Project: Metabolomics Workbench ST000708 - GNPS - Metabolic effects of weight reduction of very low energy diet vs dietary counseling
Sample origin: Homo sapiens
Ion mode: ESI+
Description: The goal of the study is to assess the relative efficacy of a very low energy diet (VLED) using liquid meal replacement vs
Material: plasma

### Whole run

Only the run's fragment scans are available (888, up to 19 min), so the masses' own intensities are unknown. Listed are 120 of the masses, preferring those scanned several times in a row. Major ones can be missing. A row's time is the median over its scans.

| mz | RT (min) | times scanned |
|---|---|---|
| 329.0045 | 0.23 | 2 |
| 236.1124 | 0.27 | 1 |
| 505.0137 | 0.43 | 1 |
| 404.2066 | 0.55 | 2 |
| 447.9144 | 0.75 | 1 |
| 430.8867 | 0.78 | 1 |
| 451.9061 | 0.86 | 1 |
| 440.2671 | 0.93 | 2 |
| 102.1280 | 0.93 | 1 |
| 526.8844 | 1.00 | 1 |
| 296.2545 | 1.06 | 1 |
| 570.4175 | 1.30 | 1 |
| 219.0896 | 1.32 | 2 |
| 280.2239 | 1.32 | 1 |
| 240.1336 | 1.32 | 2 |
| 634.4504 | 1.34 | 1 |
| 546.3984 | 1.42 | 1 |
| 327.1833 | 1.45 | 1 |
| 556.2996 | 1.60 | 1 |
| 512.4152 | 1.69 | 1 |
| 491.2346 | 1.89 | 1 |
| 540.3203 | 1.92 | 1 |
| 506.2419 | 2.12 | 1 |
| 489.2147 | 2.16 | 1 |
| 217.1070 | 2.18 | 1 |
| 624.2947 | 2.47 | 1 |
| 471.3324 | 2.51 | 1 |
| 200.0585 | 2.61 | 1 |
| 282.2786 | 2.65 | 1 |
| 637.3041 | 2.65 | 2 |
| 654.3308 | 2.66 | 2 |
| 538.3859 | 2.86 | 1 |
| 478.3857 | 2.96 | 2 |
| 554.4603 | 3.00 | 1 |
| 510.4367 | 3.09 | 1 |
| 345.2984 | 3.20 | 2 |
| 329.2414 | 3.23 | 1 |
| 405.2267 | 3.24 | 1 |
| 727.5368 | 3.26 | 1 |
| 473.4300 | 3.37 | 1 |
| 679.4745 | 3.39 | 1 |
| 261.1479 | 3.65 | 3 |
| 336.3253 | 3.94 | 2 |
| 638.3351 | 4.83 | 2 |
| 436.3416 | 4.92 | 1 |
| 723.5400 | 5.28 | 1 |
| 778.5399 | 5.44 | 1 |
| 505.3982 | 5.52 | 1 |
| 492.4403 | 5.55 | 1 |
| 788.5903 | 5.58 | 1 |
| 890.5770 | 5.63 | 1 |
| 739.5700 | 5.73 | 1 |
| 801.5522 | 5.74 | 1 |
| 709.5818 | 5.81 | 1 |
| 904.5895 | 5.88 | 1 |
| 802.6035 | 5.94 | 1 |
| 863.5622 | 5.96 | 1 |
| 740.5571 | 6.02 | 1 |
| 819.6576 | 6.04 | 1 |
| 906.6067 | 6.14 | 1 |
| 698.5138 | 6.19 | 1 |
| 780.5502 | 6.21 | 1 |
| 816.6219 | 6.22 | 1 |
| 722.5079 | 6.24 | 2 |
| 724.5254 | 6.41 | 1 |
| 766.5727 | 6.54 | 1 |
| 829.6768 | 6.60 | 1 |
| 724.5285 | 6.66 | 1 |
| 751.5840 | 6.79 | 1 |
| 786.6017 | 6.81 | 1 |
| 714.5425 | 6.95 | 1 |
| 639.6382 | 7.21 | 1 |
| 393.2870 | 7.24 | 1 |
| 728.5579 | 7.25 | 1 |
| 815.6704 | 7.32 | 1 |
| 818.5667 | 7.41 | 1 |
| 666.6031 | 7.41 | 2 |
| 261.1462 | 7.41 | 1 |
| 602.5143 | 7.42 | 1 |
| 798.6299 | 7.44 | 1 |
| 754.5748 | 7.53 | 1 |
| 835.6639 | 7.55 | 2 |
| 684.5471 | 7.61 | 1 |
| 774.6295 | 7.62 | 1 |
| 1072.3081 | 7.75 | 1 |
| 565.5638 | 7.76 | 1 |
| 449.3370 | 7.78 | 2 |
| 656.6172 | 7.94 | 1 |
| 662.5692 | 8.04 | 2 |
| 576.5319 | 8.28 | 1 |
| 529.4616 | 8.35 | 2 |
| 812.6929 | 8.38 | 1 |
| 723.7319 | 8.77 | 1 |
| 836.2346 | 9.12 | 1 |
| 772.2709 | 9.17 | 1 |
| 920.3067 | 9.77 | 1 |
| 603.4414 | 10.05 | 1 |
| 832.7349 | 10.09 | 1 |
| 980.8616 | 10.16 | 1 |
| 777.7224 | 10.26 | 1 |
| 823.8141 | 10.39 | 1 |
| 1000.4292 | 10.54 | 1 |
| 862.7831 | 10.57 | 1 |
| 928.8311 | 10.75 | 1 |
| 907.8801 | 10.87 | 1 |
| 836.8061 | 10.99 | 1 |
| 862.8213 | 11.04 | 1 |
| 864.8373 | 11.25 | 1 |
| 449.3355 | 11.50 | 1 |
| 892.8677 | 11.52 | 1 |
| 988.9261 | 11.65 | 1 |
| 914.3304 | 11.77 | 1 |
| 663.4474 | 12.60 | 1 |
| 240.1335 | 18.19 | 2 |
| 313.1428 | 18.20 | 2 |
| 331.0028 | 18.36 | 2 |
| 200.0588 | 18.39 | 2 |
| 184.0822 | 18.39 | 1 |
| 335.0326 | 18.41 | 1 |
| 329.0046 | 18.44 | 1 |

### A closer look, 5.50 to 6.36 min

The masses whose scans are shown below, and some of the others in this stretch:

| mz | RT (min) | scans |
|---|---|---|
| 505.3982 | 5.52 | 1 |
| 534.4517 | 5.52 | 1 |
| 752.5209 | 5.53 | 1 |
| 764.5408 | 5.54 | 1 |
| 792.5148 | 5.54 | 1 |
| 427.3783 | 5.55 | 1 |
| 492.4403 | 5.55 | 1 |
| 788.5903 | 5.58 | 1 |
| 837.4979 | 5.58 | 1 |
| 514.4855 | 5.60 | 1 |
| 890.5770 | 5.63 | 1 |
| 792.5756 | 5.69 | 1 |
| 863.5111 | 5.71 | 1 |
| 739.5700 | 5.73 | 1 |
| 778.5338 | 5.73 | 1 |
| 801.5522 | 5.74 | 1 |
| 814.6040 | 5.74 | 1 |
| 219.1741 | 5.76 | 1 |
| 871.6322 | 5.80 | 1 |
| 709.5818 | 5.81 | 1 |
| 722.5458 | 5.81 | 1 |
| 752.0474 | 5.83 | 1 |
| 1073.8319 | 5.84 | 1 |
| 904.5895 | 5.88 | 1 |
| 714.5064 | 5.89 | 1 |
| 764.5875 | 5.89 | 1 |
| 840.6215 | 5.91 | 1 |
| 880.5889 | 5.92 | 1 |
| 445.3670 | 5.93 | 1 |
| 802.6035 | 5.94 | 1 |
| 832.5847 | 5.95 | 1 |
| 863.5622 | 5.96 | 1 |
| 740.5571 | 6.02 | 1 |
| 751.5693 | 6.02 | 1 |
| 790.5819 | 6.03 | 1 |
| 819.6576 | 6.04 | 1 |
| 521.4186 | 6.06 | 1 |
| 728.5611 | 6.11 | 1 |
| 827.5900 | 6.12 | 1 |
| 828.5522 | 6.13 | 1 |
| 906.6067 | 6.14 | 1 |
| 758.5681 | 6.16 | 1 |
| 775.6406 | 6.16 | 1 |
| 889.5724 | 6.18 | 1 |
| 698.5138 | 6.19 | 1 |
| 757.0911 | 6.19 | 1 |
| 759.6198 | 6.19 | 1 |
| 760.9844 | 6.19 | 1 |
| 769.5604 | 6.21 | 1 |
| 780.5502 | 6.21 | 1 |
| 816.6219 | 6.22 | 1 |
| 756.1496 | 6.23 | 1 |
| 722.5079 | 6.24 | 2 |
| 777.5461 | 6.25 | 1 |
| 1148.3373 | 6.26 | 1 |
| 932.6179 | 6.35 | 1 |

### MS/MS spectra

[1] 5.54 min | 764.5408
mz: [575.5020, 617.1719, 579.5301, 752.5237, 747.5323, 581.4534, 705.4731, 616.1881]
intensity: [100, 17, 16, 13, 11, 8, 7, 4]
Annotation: phosphatidylglycerol (or its isomer BMP); PG 34:2; C40H75O10P; [M+NH4]+.
Peak assignments: 579.5301 C37H71O4+; 575.5020 C37H67O4+

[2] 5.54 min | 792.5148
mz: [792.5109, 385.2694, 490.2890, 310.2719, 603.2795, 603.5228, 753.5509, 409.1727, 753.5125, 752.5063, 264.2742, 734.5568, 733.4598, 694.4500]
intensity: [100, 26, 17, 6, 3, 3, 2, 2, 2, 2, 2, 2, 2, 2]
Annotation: A weak lead: PS O-38:7, C44H74NO9P, [M+H]+. Confidence 0.59.
Peak assignments: 792.5109 C44H75NO9P+ precursor; 490.2890 C24H45NO7P+; 385.2694 C18H42O6P+; 310.2719 C19H36NO2+

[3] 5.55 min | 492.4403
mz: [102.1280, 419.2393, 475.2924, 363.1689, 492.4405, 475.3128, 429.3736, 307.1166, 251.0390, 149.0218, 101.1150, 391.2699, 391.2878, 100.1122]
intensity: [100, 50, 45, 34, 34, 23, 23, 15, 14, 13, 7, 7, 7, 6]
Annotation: Ion formula probably C31H58NO3+.

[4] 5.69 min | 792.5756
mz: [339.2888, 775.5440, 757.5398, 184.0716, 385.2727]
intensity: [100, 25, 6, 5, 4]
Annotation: Likely formula C42H79O10P ([M+NH4]+, ion C42H83NO10P+). Confidence 0.97. Likely class: Glycerophospholipids.
Peak assignments: 775.5440 C42H80O10P+; 757.5398 C42H78O9P+; 385.2727 C25H37O3+; 339.2888 C21H39O3+

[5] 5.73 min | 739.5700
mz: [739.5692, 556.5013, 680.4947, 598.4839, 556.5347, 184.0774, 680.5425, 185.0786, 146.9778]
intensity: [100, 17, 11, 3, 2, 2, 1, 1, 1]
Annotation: Likely formula C40H81N2O6P ([M+Na]+, ion C40H81N2NaO6P+). Confidence 0.86. Likely class: Sphingolipids.
Peak assignments: 739.5692 C40H81N2NaO6P+ precursor; 680.4947 C37H72NNaO6P+

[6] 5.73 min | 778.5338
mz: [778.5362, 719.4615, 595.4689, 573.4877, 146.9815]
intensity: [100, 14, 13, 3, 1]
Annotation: Ion formula probably C42H78NNaO8P+. Confidence 0.51.
Peak assignments: 778.5362 C42H78NNaO8P+ precursor; 719.4615 C39H69NaO8P+; 573.4877 C37H65O4+; 146.9815 C2H5NaO4P+

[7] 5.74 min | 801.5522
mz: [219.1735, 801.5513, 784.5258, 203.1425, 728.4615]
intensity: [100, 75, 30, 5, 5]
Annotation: [M+NH4]+ of C48H69N3O6; best candidate, uncertain: Irganox 3114, CC(C)(C)c1cc(Cn2c(=O)n(Cc3cc(C(C)(C)C)c(O)c(C(C)(C)C)c3)c(=O)n(Cc3cc(C(C)(C)C)c(O)c(C(C)(C)C)c3)c2=O)cc(C(C)(C)C)c1O. Confidence 0.66. Likely class: Benzene and substituted derivatives.
Possible structures for C48H69N3O6 [M+NH4]+ (probability): 0.66 Irganox 3114, CC(C)(C)c1cc(Cn2c(=O)n(Cc3cc(C(C)(C)C)c(O)c(C(C)(C)C)c3)c(=O)n(Cc3cc(C(C)(C)C)c(O)c(C(C)(C)C)c3)c2=O)cc(C(C)(C)C)c1O; 0.34 not listed
Peak assignments: 801.5513 C48H73N4O6+ precursor; 784.5258 C48H70N3O6+; 728.4615 C44H62N3O6+; 219.1735 C15H23O+; 203.1425 C14H19O+

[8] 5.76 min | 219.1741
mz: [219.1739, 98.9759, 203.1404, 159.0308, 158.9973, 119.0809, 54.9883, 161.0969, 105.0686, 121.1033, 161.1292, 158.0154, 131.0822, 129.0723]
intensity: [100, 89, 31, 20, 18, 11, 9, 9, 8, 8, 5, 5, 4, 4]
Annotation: Composition C15H23O+; not identified further. This scan alone may not settle the call. Some main peaks are unassigned, so the spectrum may be mixed.

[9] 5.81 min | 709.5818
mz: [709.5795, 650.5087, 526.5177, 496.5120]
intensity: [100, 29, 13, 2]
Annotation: Precursor loses C3H9N to 650.5087. Ranked ion formulas (unconfirmed): C38H82N2O7P+, score 0.13. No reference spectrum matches.

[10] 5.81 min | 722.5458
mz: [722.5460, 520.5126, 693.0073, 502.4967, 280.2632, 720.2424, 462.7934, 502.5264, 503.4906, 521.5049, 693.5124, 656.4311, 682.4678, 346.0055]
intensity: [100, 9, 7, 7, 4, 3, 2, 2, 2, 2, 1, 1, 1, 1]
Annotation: Ion formula probably C40H78NNaO6P+. Another ion of the same compound would help confirm this. Confidence 0.84.
Peak assignments: 722.5460 C40H78NNaO6P+ precursor; 280.2632 C18H34NO+

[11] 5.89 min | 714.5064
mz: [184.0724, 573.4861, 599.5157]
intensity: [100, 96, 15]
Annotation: Composition C39H73NO8P+; not identified further. Confidence 0.97.
Peak assignments: 599.5157 C36H72O4P+; 573.4861 C37H65O4+; 184.0724 C5H15NO4P+

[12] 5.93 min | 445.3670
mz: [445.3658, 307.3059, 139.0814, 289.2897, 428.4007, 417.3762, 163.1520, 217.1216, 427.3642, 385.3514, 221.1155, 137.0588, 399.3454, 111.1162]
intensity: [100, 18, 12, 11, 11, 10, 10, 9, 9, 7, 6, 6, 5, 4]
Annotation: Ion formula probably C29H49O3+.

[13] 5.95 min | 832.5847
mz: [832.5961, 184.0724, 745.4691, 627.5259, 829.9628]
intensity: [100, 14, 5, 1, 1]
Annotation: Likely the lipid PC 40:7 (C48H82NO8P, [M+H]+). Confidence 0.82.
Peak assignments: 184.0724 C5H15NO4P+

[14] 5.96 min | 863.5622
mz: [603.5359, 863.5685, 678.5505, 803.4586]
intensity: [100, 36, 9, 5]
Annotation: Ion formula probably C45H84O13P+. Confidence 0.68.
Peak assignments: 863.5685 C45H84O13P+ precursor; 603.5359 C39H71O4+

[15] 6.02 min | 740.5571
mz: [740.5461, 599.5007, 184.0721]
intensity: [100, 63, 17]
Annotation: Composition C42H79NO7P+; not identified further. Confidence 0.91.
Peak assignments: 599.5007 C39H67O4+; 184.0721 C5H15NO4P+

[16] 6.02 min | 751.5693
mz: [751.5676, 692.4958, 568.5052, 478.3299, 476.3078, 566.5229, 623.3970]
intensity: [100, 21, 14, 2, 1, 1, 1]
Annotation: Likely formula C41H81N2O6P ([M+Na]+, ion C41H81N2NaO6P+). Confidence 0.96. Likely class: Sphingolipids.
Peak assignments: 751.5676 C41H81N2NaO6P+ precursor; 692.4958 C38H72NNaO6P+; 566.5229 C37H69NNaO+; 478.3299 C24H49NO6P+; 476.3078 C22H48NNaO6P+

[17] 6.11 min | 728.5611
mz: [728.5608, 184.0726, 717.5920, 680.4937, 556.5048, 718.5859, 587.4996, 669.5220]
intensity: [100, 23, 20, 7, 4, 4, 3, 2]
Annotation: Ion formula probably C41H79NO7P+. This scan alone may not settle the call.

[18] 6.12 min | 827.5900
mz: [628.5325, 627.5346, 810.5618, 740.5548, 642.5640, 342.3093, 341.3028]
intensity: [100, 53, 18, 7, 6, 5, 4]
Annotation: Likely the lipid PE 40:5;O (C45H80NO9P, [M+NH4]+). Confidence 0.83.
Peak assignments: 810.5618 C45H81NO9P+; 740.5548 C42H79NO7P+; 642.5640 C38H76NO6+; 341.3028 C21H41O3+

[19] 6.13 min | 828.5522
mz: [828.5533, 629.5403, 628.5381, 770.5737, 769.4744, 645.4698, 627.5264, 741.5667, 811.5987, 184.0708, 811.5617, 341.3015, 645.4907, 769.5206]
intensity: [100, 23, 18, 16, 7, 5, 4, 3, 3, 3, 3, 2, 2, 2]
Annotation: Ion formula probably C46H80NNaO8P+. This scan alone may not settle the call.

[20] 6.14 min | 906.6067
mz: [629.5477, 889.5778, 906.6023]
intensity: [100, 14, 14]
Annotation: A weak lead: PI 38:3, C47H85O13P, [M+NH4]+. Confidence 0.50.
Peak assignments: 906.6023 C47H89NO13P+ precursor; 889.5778 C47H86O13P+; 629.5477 C41H73O4+

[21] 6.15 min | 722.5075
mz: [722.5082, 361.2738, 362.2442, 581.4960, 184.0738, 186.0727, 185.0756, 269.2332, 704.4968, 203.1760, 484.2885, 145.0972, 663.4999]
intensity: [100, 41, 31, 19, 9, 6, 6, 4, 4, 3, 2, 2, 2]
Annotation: Composition C41H73NO7P+; not identified further. Confidence 0.94. Likely class: Glycerophospholipids.
Peak assignments: 722.5082 C41H73NO7P+ precursor; 704.4968 C41H71NO6P+; 362.2442 C18H37NO4P+; 361.2738 C23H37O3+; 184.0738 C5H15NO4P+

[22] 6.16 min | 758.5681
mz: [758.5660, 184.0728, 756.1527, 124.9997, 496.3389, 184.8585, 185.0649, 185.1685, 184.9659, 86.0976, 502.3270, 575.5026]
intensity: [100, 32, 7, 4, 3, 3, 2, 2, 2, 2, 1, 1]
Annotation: Lipid: PC 34:2 (C42H80NO8P, [M+H]+).
Peak assignments: 758.5660 C42H81NO8P+ precursor; 575.5026 C37H67O4+; 502.3270 C26H49NO6P+; 496.3389 C24H51NO7P+; 184.0728 C5H15NO4P+; 124.9997 C2H6O4P+

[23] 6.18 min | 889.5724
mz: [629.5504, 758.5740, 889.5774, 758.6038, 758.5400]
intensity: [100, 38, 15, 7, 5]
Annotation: Likely formula C47H85O13P ([M+H]+, ion C47H86O13P+). Confidence 0.96. Likely class: Glycerophospholipids.
Peak assignments: 889.5774 C47H86O13P+ precursor; 629.5504 C41H73O4+

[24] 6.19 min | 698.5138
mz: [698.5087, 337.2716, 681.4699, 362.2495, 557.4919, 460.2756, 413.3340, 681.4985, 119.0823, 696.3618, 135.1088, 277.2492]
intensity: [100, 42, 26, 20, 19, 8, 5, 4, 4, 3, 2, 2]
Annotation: Composition C39H73NO7P+; not identified further.

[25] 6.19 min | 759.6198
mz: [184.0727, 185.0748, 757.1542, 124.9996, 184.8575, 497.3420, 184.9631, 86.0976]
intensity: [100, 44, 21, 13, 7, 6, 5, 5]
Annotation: A weak lead: SM 37:3;O2, C42H81N2O6P, [M+NH4]+. What was isolated is the M+1 isotope of that ion. Confidence 0.55.

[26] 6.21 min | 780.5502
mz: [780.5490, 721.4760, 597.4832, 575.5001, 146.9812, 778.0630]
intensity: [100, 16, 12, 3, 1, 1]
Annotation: Comes out with scan 22, and together they fit one molecule, C42H80NO8P, as [M+H]+ there and [M+Na]+ here. The ion is then C42H80NNaO8P+.
Peak assignments: 780.5490 C42H80NNaO8P+ precursor; 721.4760 C39H71NaO8P+; 146.9812 C2H5NaO4P+

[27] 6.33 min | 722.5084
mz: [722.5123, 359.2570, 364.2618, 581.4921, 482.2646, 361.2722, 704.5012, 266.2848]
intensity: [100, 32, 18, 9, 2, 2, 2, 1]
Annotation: Likely formula C41H72NO7P ([M+H]+, ion C41H73NO7P+). Confidence 1.00. Likely class: Glycerophospholipids.
Peak assignments: 722.5123 C41H73NO7P+ precursor; 704.5012 C41H71NO6P+; 581.4921 C39H65O3+; 482.2646 C25H41NO6P+; 361.2722 C23H37O3+; 359.2570 C23H35O3+; 266.2848 C18H36N+

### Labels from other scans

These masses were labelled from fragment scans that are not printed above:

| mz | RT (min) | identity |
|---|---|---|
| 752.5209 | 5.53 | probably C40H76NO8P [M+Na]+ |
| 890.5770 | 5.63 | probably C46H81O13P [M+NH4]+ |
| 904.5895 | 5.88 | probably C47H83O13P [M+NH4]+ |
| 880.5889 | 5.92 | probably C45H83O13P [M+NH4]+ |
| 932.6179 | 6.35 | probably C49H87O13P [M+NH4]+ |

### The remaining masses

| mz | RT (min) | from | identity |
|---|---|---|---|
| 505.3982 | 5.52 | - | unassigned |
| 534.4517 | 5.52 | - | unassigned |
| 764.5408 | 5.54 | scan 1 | PG 34:2 or its isomer BMP, C40H75O10P [M+NH4]+ |
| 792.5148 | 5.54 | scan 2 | tentatively PS O-38:7, C44H74NO9P [M+H]+ |
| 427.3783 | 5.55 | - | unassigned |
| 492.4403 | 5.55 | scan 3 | tentatively C31H58NO3+ |
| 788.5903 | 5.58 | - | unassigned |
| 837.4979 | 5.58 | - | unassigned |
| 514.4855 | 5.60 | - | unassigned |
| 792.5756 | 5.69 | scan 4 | probably C42H79O10P [M+NH4]+ |
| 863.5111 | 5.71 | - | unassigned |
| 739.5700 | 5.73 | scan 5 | probably C40H81N2O6P [M+Na]+ |
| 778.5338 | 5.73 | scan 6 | tentatively C42H78NNaO8P+ |
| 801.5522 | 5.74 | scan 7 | tentatively Irganox 3114, C48H69N3O6 [M+NH4]+, usually a lab contaminant |
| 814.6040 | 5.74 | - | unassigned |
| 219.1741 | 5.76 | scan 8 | probably C15H23O+ (the spectrum may be mixed) |
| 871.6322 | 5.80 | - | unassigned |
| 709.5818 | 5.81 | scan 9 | unassigned |
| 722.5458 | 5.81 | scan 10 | tentatively C40H78NNaO6P+ |
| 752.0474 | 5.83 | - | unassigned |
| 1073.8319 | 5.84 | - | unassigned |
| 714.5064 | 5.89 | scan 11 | C39H73NO8P+ |
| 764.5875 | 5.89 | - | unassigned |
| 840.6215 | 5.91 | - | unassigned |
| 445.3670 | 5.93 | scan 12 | tentatively C29H49O3+ |
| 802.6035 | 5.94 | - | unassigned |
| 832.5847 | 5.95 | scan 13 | likely PC 40:7, C48H82NO8P [M+H]+ |
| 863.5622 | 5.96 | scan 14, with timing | probably [M+H]+ of the molecule that gives 880.5889 (C45H83O13P) |
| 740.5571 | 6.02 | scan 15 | C42H79NO7P+ |
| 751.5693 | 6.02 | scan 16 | probably C41H81N2O6P [M+Na]+ |
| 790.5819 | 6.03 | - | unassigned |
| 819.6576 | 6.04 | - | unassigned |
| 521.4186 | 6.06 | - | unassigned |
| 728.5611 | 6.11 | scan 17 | tentatively C41H79NO7P+ |
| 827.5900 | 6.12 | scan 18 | likely PE 40:5;O, C45H80NO9P [M+NH4]+ |
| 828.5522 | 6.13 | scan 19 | tentatively C46H80NNaO8P+ |
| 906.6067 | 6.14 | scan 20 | tentatively PI 38:3, C47H85O13P [M+NH4]+ |
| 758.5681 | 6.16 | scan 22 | PC 34:2, C42H80NO8P [M+H]+ |
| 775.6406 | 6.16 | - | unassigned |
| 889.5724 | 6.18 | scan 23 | probably C47H85O13P [M+H]+ |
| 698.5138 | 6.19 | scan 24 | probably C39H73NO7P+ |
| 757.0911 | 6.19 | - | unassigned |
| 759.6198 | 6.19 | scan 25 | perhaps an isotope peak of C42H85N3O6P+ |
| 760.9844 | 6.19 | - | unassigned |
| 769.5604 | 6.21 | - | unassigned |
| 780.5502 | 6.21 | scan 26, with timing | probably [M+Na]+ of the molecule that gives 758.5681 (PC 34:2) |
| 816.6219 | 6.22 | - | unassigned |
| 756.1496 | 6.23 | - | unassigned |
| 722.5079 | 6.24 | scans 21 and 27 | probably C41H72NO7P [M+H]+ |
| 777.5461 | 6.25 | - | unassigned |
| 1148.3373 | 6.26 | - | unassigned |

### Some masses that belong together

- At 5.92 min, 2 masses probably come from one molecule, C45H83O13P: 880.5889 [M+NH4]+ and 863.5622 [M+H]+.
- At 6.16 min, 2 masses probably come from one molecule, PC 34:2 (C42H80NO8P): 758.5681 [M+H]+ and 780.5502 [M+Na]+.